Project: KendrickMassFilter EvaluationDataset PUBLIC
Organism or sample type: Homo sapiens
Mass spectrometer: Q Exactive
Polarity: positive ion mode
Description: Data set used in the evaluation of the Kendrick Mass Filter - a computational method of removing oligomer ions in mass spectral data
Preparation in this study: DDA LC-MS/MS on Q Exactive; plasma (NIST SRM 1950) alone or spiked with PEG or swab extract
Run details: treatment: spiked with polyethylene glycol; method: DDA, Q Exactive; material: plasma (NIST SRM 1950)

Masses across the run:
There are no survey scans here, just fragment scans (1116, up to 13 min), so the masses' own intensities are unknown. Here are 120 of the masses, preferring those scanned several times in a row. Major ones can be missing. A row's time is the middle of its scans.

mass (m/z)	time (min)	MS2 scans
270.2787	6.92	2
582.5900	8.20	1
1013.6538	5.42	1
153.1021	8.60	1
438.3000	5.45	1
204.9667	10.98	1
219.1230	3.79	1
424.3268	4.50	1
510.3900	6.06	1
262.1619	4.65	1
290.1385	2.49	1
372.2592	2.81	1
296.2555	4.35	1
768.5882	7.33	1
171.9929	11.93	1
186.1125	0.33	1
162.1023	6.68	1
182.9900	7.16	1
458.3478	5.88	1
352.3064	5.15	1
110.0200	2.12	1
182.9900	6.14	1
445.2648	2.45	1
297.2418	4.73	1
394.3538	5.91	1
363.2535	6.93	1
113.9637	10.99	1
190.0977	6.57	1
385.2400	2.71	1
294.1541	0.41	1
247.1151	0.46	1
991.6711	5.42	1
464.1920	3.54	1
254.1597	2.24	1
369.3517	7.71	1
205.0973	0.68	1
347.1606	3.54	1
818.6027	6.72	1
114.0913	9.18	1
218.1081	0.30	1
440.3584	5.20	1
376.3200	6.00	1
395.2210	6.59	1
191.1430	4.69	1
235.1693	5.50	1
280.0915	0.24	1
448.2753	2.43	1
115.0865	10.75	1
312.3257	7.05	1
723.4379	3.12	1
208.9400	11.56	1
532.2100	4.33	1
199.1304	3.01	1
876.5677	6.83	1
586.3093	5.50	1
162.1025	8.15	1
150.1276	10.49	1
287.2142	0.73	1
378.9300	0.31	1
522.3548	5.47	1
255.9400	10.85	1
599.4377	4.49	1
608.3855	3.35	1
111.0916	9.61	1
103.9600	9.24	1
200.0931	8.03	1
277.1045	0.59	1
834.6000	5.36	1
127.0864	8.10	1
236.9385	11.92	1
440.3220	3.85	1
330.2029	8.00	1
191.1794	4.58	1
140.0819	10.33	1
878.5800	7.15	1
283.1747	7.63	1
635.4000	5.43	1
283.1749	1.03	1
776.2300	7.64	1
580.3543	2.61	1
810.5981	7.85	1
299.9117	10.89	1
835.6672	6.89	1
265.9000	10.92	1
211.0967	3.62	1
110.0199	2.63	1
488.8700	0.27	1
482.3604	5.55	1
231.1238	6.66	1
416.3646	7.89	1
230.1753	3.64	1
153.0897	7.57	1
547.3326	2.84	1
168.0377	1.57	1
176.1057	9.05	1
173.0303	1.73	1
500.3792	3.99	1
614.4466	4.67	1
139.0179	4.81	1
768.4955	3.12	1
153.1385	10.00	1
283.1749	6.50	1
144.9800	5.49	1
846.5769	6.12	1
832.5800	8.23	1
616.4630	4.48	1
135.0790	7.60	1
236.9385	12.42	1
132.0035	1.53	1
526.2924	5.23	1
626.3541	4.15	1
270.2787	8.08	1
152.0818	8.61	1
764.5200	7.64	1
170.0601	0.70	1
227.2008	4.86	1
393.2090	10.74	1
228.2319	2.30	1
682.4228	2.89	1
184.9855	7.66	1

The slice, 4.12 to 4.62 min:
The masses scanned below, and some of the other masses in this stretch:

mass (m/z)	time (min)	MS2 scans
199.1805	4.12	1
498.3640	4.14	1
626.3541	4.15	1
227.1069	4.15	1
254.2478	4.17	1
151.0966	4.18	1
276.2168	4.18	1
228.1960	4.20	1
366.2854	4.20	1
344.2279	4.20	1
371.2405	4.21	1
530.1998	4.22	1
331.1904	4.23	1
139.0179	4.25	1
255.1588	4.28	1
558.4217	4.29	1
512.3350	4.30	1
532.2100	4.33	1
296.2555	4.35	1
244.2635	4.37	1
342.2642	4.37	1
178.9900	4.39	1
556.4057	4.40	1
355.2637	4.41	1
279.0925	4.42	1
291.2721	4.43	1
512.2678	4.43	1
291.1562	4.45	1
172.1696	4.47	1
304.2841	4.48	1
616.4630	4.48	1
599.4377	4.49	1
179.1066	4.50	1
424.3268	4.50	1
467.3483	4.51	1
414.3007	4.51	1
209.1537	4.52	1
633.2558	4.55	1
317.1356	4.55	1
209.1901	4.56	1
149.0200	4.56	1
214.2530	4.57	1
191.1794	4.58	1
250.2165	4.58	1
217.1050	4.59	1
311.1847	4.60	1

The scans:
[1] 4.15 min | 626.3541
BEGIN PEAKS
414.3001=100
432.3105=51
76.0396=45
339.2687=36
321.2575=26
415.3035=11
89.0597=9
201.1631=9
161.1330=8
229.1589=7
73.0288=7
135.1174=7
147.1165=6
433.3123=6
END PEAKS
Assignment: C32H52NO11+; most likely C32H51NO11 as [M+H]+. No structure assigned. Estimated probability 0.92.
Assigned peaks:
- 73.0288 = C3H5O2+
- 76.0396 = C2H6NO2+
- 89.0597 = C4H9O2+
- 135.1174 = C10H15+
- 147.1165 = C11H15+
- 161.1330 = C12H17+
- 201.1631 = C15H21+
- 229.1589 = C16H21O+
- 321.2575 = C24H33+
- 339.2687 = C24H35O+
- 414.3001 = C26H40NO3+
- 432.3105 = C26H42NO4+
Chance of each structure for C32H51NO11 [M+H]+:
- Glycochenodeoxycholic acid 3-glucuronide, CC(CCC(=O)NCC(=O)O)C1CCC2C3C(O)CC4CC(OC5OC(C(=O)O)C(O)C(O)C5O)CCC4(C)C3CCC12C, p=17%
- CC(CCC(=O)NCC(=O)O)C1CCC2C3CCC4CC(OC5OC(C(=O)O)C(O)C(O)C5O)CCC4(C)C3CC(O)C12C (in silico), p=12%
- other, p=71%

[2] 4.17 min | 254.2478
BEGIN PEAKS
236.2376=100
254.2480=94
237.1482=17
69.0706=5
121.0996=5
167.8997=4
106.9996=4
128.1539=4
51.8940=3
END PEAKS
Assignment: Composition C16H32NO+; not identified further. Estimated probability 0.97.
Assigned peaks:
- 69.0706 = C5H9+
- 236.2376 = C16H30N+ loss of H2O
- 254.2480 = C16H32NO+ (precursor)

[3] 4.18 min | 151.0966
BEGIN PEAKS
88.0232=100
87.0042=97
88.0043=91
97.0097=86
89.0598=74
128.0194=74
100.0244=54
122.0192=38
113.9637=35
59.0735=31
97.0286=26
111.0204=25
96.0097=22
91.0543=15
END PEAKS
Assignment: Composition C6H15O4+; not identified further. Much of the strong signal is not assigned to this ion.

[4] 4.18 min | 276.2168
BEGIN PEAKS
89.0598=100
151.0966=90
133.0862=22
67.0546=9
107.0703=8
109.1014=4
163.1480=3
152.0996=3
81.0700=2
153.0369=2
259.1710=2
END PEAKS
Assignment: Best ion formula, uncertain: C14H30NO4+. Estimated probability 0.83.
Assigned peaks:
- 67.0546 = C5H7+
- 107.0703 = C4H11O3+
- 109.1014 = C8H13+
- 151.0966 = C6H15O4+

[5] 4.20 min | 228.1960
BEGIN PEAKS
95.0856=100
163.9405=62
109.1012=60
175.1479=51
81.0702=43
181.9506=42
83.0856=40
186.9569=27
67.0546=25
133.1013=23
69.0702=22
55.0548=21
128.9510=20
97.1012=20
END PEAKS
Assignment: Composition C13H26NO2+; not identified further. Estimated probability 1.00.
Assigned peaks:
- 55.0548 = C4H7+
- 67.0546 = C5H7+
- 69.0702 = C5H9+
- 81.0702 = C6H9+
- 83.0856 = C6H11+
- 95.0856 = C7H11+
- 97.1012 = C7H13+
- 109.1012 = C8H13+
- 133.1013 = C10H13+
- 175.1479 = C13H19+ loss of 2 H2O + NH3

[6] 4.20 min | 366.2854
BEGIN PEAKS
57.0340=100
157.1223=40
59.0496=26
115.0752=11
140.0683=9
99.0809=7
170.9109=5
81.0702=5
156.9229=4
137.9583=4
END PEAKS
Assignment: C18H40NO6+; most likely C18H36O6 as [M+NH4]+. No structure assigned. Estimated probability 0.97.
Assigned peaks:
- 57.0340 = C3H5O+
- 59.0496 = C3H7O+
- 81.0702 = C6H9+
- 99.0809 = C6H11O+
- 115.0752 = C6H11O2+
- 157.1223 = C9H17O2+
Chance of each structure for C18H36O6 [M+NH4]+:
- C=CCOCC(C)OCC(C)OCC(C)OCC(C)OCC(C)O, p=38%
- C=CCOC(C)COC(C)COC(C)COC(C)COC(C)CO, p=17%
- CC1COC(C)COC(C)COC(C)COC(C)COC(C)CO1, p=16%
- other, p=29%

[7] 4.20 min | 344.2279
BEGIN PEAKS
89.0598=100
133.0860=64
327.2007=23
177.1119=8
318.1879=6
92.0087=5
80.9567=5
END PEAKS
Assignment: [M+NH4]+ of C14H30O8: heptaethylene glycol, OCCOCCOCCOCCOCCOCCOCCO, or an isomer much like it. Estimated probability 0.97. Likely class: Organooxygen compounds.
Assigned peaks:
- 89.0598 = C4H9O2+
- 133.0860 = C6H13O3+
- 177.1119 = C8H17O4+
- 327.2007 = C14H31O8+ loss of NH3
Chance of each structure for C14H30O8 [M+NH4]+:
- heptaethylene glycol, OCCOCCOCCOCCOCCOCCOCCO, p=47%
- other, p=53%

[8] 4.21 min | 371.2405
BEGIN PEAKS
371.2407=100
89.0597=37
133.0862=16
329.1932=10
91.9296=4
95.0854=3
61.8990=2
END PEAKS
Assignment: Appears at about the same time as scan 6, and together they fit one molecule, C18H36O6, as [M+NH4]+ there and [M+Na]+ here. The ion is then C18H36NaO6+.
Assigned peaks:
- 89.0597 = C4H9O2+
- 95.0854 = C7H11+
- 133.0862 = C6H13O3+
- 329.1932 = C15H30NaO6+ loss of C3H6
- 371.2407 = C18H36NaO6+ (precursor)

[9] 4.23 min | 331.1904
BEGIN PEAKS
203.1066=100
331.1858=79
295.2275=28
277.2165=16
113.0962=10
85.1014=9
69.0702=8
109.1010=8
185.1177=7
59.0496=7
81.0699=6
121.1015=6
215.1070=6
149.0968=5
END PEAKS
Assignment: Formula candidates: C20H27O4+, score 0.82. If right, neutral C20H26O4, [M+H]+. If C20H27O4+: assigned ions: 215.1070 C14H15O2+, 203.1066 C13H15O2+, 185.1177 C10H17O3+, 149.0968 C10H13O+, 121.1015 C9H13+, 113.0962 C7H13O+, 109.1010 C8H13+, 85.1014 C6H13+, 81.0699 C6H9+, 69.0702 C5H9+, 59.0496 C3H7O+. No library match.

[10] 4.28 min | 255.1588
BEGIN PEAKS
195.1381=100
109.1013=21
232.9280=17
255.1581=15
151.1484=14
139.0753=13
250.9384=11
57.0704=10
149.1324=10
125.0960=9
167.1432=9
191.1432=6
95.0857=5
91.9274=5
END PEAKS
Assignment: C14H23O4+; most likely C14H22O4 as [M+H]+. No structure assigned. Estimated probability 0.90.
Assigned peaks:
- 57.0704 = C4H9+
- 95.0857 = C7H11+
- 109.1013 = C8H13+
- 125.0960 = C8H13O+
- 139.0753 = C8H11O2+
- 149.1324 = C11H17+
- 151.1484 = C11H19+
- 167.1432 = C11H19O+ loss of C3H4O3
- 191.1432 = C13H19O+ loss of CH2O2 + H2O
- 195.1381 = C12H19O2+ loss of C2H4O2
- 255.1581 = C14H23O4+ (precursor)

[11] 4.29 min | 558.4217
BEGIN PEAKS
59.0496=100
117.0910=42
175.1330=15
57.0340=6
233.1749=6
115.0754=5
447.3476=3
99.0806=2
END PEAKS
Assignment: Best structure, with high confidence: PPG (9), CC(O)COC(C)COC(C)COC(C)COC(C)COC(C)COC(C)COC(C)COC(C)CO (C27H56O10, [M+NH4]+). Estimated probability 0.97.
Assigned peaks:
- 57.0340 = C3H5O+
- 59.0496 = C3H7O+
- 115.0754 = C6H11O2+
- 117.0910 = C6H13O2+
- 175.1330 = C9H19O3+
- 233.1749 = C12H25O4+
Chance of each structure for C27H56O10 [M+NH4]+:
- PPG (9), CC(O)COC(C)COC(C)COC(C)COC(C)COC(C)COC(C)COC(C)COC(C)CO, p=97%
- other, p=3%

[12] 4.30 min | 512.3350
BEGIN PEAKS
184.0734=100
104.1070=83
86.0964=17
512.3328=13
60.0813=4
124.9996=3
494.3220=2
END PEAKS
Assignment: A weak lead: LPC 16:0;O, C24H50NO8P, [M+H]+. Estimated probability 0.99.
Assigned peaks:
- 86.0964 = C5H12N+
- 104.1070 = C5H14NO+
- 184.0734 = C5H15NO4P+
- 512.3328 = C24H51NO8P+ (precursor)

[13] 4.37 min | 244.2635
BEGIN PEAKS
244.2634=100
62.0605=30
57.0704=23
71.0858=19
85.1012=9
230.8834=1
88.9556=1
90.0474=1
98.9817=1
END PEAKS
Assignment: Composition C15H34NO+; not identified further. Estimated probability 1.00.
Assigned peaks:
- 57.0704 = C4H9+
- 62.0605 = C2H8NO+
- 71.0858 = C5H11+
- 85.1012 = C6H13+
- 244.2634 = C15H34NO+ (precursor)

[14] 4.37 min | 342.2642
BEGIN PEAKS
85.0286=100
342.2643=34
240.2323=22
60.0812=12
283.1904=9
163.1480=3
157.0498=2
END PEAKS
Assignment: [M+H]+ of CAR 12:1, C19H35NO4 (rule-based lipid annotation). The chain is known only by its carbons and double bonds.
Assigned peaks:
- 60.0812 = C3H10N+
- 85.0286 = C4H5O2+
- 240.2323 = C15H30NO+
- 283.1904 = C16H27O4+ loss of C3H9N
- 342.2643 = C19H36NO4+ (precursor)

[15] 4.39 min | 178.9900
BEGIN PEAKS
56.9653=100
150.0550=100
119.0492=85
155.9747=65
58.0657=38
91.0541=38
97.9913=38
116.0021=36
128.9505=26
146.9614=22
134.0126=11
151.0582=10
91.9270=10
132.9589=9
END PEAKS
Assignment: Likely inorganic or metal-containing ion. Estimated probability 0.80.

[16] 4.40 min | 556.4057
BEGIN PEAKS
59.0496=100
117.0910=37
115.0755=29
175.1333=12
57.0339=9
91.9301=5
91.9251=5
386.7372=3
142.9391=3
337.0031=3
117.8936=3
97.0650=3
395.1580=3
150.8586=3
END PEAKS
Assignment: C27H58NO10+; most likely C27H54O10 as [M+NH4]+. No structure assigned. Estimated probability 0.94.
Assigned peaks:
- 57.0339 = C3H5O+
- 59.0496 = C3H7O+
- 115.0755 = C6H11O2+
- 117.0910 = C6H13O2+
- 175.1333 = C9H19O3+
Chance of each structure for C27H54O10 [M+NH4]+:
- CC(O)COC(C)COC(C)COC(C)COC(C)COC(C)COC(C)COC(C)COCC1CO1 (in silico), p=11%
- CC(CO)OCC(C)OCC(C)OCC(C)OCC(C)OCC(C)OCC(C)OCC(C)OCC1CO1 (in silico), p=3%
- other, p=86%

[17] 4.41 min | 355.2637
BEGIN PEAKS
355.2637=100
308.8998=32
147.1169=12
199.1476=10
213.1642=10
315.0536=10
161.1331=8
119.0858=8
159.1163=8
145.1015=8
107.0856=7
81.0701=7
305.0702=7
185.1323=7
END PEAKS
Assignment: Best ion formula, uncertain: C24H35O2+. A better scan would help confirm this. Estimated probability 0.83.
Assigned peaks:
- 81.0701 = C6H9+
- 107.0856 = C8H11+
- 119.0858 = C9H11+
- 145.1015 = C11H13+
- 147.1169 = C11H15+
- 159.1163 = C12H15+
- 161.1331 = C12H17+
- 185.1323 = C14H17+
- 199.1476 = C15H19+
- 213.1642 = C16H21+
- 355.2637 = C24H35O2+ (precursor)

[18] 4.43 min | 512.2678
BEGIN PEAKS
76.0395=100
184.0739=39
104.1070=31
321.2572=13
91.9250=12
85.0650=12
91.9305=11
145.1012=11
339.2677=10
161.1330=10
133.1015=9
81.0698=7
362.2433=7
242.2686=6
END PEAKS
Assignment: Small ions: 161.1330 C12H17+, 145.1012 C11H13+, 133.1015 C10H13+, 104.1070 C5H14NO+, 85.0650 C5H9O+, 81.0698 C6H9+, 76.0395 C2H6NO2+. Possible markers: 104.1070 (choline). No formula scored well. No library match.

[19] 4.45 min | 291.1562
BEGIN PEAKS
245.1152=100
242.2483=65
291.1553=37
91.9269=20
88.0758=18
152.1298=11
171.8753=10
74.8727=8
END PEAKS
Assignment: Mass differences fit C2H6O to 245.1152, C8H13NO5 to 88.0758. Small ions: 88.0758 C4H10NO+. No formula scored well. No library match.

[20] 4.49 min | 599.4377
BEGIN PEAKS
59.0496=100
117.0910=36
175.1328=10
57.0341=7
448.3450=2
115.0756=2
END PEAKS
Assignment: Level 2: PPG (10) | C30H62O11 | [M+H]+ | CC(O)COC(C)COC(C)COC(C)COC(C)COC(C)COC(C)COC(C)COC(C)COC(C)CO.
Assigned peaks:
- 57.0341 = C3H5O+
- 59.0496 = C3H7O+
- 115.0756 = C6H11O2+
- 117.0910 = C6H13O2+
- 175.1328 = C9H19O3+

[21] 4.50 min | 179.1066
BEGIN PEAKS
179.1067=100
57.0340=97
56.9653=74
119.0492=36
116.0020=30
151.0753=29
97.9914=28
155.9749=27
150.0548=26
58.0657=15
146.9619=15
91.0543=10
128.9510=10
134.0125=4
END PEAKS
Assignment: C11H15O2+; most likely C11H14O2 as [M+H]+. No structure assigned.

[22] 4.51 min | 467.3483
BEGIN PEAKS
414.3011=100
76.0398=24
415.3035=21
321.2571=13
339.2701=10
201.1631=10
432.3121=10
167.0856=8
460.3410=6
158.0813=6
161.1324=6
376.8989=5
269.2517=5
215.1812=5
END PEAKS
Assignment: C26H47N2O5+; most likely C26H43NO5 as [M+NH4]+. No structure assigned. Estimated probability 0.95.
Assigned peaks:
- 76.0398 = C2H6NO2+
- 158.0813 = C7H12NO3+
- 161.1324 = C12H17+
- 167.0856 = C13H11+
- 201.1631 = C15H21+
- 321.2571 = C24H33+
- 414.3011 = C26H40NO3+ loss of 2 H2O + NH3
- 432.3121 = C26H42NO4+ loss of H2O + NH3
Chance of each structure for C26H43NO5 [M+NH4]+:
- Glycohyodeoxycholic acid, CC(CCC(=O)NCC(=O)O)C1CCC2C3CC(O)C4CC(O)CCC4(C)C3CCC12C, p=10%
- Glycoursodeoxycholic acid, CC(CCC(=O)NCC(=O)O)C1CCC2C3C(O)CC4CC(O)CCC4(C)C3CCC12C, p=9%
- glycodeoxycholic acid, CC(CCC(=O)NCC(=O)O)C1CCC2C3CCC4CC(O)CCC4(C)C3CC(O)C12C, p=7%
- other, p=74%

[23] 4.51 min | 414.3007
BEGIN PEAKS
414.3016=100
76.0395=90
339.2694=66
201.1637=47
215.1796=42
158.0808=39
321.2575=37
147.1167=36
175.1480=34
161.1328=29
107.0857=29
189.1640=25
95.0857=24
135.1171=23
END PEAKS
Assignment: Appears at about the same time as scan 22, and the two masses fit one molecule, C26H43NO5, as [M+NH4]+ there and [M+H-2H2O]+ here. So this ion is probably C26H40NO3+.
Assigned peaks:
- 76.0395 = C2H6NO2+
- 95.0857 = C7H11+
- 107.0857 = C8H11+
- 135.1171 = C10H15+
- 147.1167 = C11H15+
- 158.0808 = C7H12NO3+
- 161.1328 = C12H17+
- 175.1480 = C13H19+
- 189.1640 = C14H21+
- 201.1637 = C15H21+
- 215.1796 = C16H23+
- 321.2575 = C24H33+ loss of C2H7NO3
- 339.2694 = C24H35O+ loss of C2H5NO2
- 414.3016 = C26H40NO3+ (precursor)

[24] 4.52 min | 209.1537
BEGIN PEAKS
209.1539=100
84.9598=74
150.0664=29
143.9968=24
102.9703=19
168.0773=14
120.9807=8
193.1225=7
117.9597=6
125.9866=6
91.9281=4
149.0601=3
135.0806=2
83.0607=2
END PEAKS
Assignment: Best ion formula, uncertain: C13H21O2+. The call may need more than this one scan. Much of the strong signal is not assigned to this ion.

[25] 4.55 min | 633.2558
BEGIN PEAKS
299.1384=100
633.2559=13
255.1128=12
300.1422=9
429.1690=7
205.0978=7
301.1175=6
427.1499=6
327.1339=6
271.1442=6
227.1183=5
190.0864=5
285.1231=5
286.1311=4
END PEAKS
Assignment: Best ion formula, uncertain: C33H37N4O9+. Estimated probability 0.66.
Assigned peaks:
- 190.0864 = C11H12NO2+
- 205.0978 = C11H13N2O2+
- 227.1183 = C14H15N2O+
- 255.1128 = C15H15N2O2+
- 271.1442 = C16H19N2O2+
- 285.1231 = C16H17N2O3+
- 299.1384 = C17H19N2O3+
- 301.1175 = C16H17N2O4+
- 327.1339 = C18H19N2O4+
- 427.1499 = C22H23N2O7+
- 429.1690 = C27H25O5+
- 633.2559 = C33H37N4O9+ (precursor)

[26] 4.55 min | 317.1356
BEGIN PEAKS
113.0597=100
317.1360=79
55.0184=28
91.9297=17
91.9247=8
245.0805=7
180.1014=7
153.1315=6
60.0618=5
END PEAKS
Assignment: Best ion formula, uncertain: C16H22NaO5+. Estimated probability 0.50.
Assigned peaks:
- 55.0184 = C3H3O+
- 113.0597 = C6H9O2+
- 317.1360 = C16H22NaO5+ (precursor)

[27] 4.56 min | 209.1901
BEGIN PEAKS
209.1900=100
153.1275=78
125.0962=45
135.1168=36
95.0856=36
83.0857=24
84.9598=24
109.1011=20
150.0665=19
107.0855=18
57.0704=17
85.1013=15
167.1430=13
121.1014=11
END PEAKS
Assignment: Composition C14H25O+; not identified further. Estimated probability 1.00.
Assigned peaks:
- 57.0704 = C4H9+
- 83.0857 = C6H11+
- 85.1013 = C6H13+
- 95.0856 = C7H11+
- 107.0855 = C8H11+
- 109.1011 = C8H13+
- 121.1014 = C9H13+ loss of C5H12O
- 125.0962 = C8H13O+ loss of C6H12
- 135.1168 = C10H15+ loss of C4H10O
- 153.1275 = C10H17O+ loss of C4H8
- 167.1430 = C11H19O+ loss of C3H6
- 209.1900 = C14H25O+ (precursor)

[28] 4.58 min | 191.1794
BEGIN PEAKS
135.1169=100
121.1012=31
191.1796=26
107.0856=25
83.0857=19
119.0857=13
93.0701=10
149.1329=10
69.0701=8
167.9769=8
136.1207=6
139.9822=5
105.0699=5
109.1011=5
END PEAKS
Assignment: Composition C14H23+; not identified further. Estimated probability 1.00.
Assigned peaks:
- 69.0701 = C5H9+
- 83.0857 = C6H11+
- 93.0701 = C7H9+ loss of C7H14
- 105.0699 = C8H9+ loss of C6H14
- 107.0856 = C8H11+ loss of C6H12
- 109.1011 = C8H13+ loss of C6H10
- 119.0857 = C9H11+ loss of C5H12
- 121.1012 = C9H13+ loss of C5H10
- 135.1169 = C10H15+ loss of C4H8
- 149.1329 = C11H17+ loss of C3H6
- 191.1796 = C14H23+ (precursor)

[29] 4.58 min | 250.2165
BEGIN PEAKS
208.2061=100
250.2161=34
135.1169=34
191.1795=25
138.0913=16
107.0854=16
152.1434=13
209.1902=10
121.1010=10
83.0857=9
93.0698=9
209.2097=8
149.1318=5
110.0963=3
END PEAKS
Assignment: Composition C16H28NO+; not identified further. Estimated probability 0.99.
Assigned peaks:
- 83.0857 = C6H11+
- 93.0698 = C7H9+
- 107.0854 = C8H11+
- 121.1010 = C9H13+
- 135.1169 = C10H15+
- 138.0913 = C8H12NO+
- 149.1318 = C11H17+
- 152.1434 = C10H18N+ loss of C6H10O
- 191.1795 = C14H23+ loss of C2H5NO
- 208.2061 = C14H26N+ loss of C2H2O
- 209.1902 = C14H25O+ loss of C2H3N
- 250.2161 = C16H28NO+ (precursor)

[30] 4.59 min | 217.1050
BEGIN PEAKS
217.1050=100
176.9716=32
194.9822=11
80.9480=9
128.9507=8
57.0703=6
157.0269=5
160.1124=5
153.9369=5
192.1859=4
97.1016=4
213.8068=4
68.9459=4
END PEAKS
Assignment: Likely inorganic or metal-containing ion. Estimated probability 0.80.

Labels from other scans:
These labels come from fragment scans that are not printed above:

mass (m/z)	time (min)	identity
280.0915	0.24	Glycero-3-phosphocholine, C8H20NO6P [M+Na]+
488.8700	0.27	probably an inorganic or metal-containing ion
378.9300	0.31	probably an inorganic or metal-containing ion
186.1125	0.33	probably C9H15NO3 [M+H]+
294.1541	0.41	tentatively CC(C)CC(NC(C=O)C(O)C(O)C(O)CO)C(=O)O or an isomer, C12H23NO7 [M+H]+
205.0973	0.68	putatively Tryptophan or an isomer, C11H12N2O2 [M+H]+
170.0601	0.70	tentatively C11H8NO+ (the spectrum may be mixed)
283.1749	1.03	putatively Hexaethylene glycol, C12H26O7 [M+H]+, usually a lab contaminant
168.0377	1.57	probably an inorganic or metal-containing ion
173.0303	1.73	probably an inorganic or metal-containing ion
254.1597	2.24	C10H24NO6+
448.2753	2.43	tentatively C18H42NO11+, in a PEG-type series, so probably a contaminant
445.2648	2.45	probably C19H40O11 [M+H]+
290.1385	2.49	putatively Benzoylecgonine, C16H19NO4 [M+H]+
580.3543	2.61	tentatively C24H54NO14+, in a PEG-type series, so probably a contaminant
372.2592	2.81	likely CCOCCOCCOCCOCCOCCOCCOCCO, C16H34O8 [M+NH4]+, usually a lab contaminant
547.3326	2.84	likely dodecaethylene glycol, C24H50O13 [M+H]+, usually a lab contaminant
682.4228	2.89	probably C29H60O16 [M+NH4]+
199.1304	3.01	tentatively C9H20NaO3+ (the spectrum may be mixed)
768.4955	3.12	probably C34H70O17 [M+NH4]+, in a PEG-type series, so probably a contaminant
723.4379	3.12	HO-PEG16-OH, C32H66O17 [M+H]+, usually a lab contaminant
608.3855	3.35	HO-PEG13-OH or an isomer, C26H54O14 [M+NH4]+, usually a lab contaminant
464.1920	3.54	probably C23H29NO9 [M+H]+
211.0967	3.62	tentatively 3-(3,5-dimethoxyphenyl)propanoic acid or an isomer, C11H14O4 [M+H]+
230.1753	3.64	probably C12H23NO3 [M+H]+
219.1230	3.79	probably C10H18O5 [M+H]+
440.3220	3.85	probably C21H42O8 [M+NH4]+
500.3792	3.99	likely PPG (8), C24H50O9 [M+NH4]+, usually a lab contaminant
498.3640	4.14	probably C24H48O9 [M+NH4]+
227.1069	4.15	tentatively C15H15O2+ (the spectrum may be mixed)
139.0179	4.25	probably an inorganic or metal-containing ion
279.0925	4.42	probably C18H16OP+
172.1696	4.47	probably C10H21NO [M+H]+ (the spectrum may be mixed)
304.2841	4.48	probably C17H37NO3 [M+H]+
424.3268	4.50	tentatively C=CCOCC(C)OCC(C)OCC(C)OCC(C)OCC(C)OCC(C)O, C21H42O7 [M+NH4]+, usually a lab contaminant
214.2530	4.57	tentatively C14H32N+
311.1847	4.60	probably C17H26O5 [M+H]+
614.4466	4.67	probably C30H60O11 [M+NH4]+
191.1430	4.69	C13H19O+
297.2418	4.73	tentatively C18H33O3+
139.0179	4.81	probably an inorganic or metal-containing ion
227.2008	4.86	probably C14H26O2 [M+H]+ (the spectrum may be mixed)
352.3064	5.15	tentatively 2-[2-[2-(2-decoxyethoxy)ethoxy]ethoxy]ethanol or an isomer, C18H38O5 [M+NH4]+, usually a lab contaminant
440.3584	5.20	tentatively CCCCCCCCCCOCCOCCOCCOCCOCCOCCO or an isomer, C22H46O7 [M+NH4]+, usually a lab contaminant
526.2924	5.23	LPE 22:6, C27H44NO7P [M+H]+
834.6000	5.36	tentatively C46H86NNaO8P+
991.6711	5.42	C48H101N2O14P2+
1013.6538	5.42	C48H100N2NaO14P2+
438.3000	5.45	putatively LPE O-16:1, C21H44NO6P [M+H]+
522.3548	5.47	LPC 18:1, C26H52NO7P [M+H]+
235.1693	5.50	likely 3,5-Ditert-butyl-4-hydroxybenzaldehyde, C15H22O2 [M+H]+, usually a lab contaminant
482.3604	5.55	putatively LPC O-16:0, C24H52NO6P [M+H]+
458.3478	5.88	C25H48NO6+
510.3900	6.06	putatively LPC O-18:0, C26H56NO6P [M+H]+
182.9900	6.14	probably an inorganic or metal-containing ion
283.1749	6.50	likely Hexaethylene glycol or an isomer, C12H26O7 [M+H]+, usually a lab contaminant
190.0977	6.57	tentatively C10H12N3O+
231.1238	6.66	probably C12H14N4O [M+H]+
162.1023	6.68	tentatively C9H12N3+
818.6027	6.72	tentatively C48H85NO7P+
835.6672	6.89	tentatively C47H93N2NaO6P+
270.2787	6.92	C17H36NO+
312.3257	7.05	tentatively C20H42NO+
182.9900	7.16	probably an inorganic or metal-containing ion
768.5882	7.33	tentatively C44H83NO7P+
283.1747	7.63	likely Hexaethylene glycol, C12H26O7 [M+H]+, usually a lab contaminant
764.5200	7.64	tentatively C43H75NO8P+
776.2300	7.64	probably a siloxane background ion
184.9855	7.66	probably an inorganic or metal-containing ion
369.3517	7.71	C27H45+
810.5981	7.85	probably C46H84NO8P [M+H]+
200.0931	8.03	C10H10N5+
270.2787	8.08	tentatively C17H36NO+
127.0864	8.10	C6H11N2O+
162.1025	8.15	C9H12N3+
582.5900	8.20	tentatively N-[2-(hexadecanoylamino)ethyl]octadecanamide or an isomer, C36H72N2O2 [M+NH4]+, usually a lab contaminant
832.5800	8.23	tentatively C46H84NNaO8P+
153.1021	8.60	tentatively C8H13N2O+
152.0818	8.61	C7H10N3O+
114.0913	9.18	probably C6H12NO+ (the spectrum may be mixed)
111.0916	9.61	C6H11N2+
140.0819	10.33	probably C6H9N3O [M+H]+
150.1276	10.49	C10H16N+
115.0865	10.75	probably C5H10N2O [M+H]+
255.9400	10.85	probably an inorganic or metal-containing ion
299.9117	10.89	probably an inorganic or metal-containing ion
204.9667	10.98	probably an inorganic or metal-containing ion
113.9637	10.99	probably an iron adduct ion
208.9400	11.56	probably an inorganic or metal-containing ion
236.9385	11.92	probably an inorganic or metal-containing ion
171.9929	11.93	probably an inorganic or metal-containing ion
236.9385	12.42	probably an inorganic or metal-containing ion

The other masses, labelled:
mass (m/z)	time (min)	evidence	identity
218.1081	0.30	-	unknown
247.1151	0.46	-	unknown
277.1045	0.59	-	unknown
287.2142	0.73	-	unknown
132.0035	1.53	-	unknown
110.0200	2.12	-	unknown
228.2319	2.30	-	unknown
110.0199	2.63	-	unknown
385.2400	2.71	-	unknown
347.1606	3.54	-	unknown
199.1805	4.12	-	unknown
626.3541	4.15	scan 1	probably C32H51NO11 [M+H]+
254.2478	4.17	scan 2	C16H32NO+
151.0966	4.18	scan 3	probably C6H15O4+ (the spectrum may be mixed)
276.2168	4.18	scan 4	tentatively C14H30NO4+
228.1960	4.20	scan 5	C13H26NO2+
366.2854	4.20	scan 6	probably C18H36O6 [M+NH4]+
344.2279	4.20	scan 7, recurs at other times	heptaethylene glycol or an isomer, C14H30O8 [M+NH4]+, usually a lab contaminant (perhaps background, or a peak's tail)
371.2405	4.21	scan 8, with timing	probably [M+Na]+ of the molecule that gives 366.2854 (C18H36O6)
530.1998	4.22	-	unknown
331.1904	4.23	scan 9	unknown
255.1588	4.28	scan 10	probably C14H22O4 [M+H]+
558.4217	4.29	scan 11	PPG (9), C27H56O10 [M+NH4]+, usually a lab contaminant
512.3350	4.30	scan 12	tentatively LPC 16:0;O, C24H50NO8P [M+H]+
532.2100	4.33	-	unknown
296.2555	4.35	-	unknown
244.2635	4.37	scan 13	C15H34NO+
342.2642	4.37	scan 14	CAR 12:1, C19H35NO4 [M+H]+
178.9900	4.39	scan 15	probably an inorganic or metal-containing ion
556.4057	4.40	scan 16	probably C27H54O10 [M+NH4]+
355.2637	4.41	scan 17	tentatively C24H35O2+
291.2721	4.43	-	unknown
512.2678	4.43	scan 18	unknown
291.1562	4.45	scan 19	unknown
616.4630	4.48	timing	probably [M+NH4]+ of the molecule that gives 599.4377 (putatively PPG (10)), usually a lab contaminant
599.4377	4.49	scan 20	putatively PPG (10), C30H62O11 [M+H]+, usually a lab contaminant
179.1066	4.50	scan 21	probably C11H14O2 [M+H]+
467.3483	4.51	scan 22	probably C26H43NO5 [M+NH4]+
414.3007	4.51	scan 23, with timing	probably [M+H-2H2O]+ of the molecule that gives 467.3483 (C26H43NO5)
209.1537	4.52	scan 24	tentatively C13H21O2+ (the spectrum may be mixed)
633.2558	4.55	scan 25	tentatively C33H37N4O9+
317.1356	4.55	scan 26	tentatively C16H22NaO5+
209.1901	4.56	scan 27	C14H25O+
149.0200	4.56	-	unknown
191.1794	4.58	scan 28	C14H23+
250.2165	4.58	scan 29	C16H28NO+
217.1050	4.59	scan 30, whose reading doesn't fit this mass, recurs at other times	unknown (perhaps background, or a peak's tail)
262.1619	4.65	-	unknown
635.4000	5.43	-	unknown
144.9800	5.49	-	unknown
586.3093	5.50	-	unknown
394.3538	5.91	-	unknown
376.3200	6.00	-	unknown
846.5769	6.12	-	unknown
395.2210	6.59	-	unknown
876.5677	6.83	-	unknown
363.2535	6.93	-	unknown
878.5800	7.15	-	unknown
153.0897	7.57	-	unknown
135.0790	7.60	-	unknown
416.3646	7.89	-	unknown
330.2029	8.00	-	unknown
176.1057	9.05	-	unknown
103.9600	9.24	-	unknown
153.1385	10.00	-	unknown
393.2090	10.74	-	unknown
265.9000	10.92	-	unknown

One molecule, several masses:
- At 4.20 min, 2 masses probably come from one molecule, C18H36O6: 366.2854 [M+NH4]+ and 371.2405 [M+Na]+.
- At 4.49 min, 2 masses probably come from one molecule, putatively PPG (10) (C30H62O11), usually a lab contaminant: 599.4377 [M+H]+ and 616.4630 [M+NH4]+.
- At 4.51 min, 2 masses probably come from one molecule, C26H43NO5: 467.3483 [M+NH4]+ and 414.3007 [M+H-2H2O]+.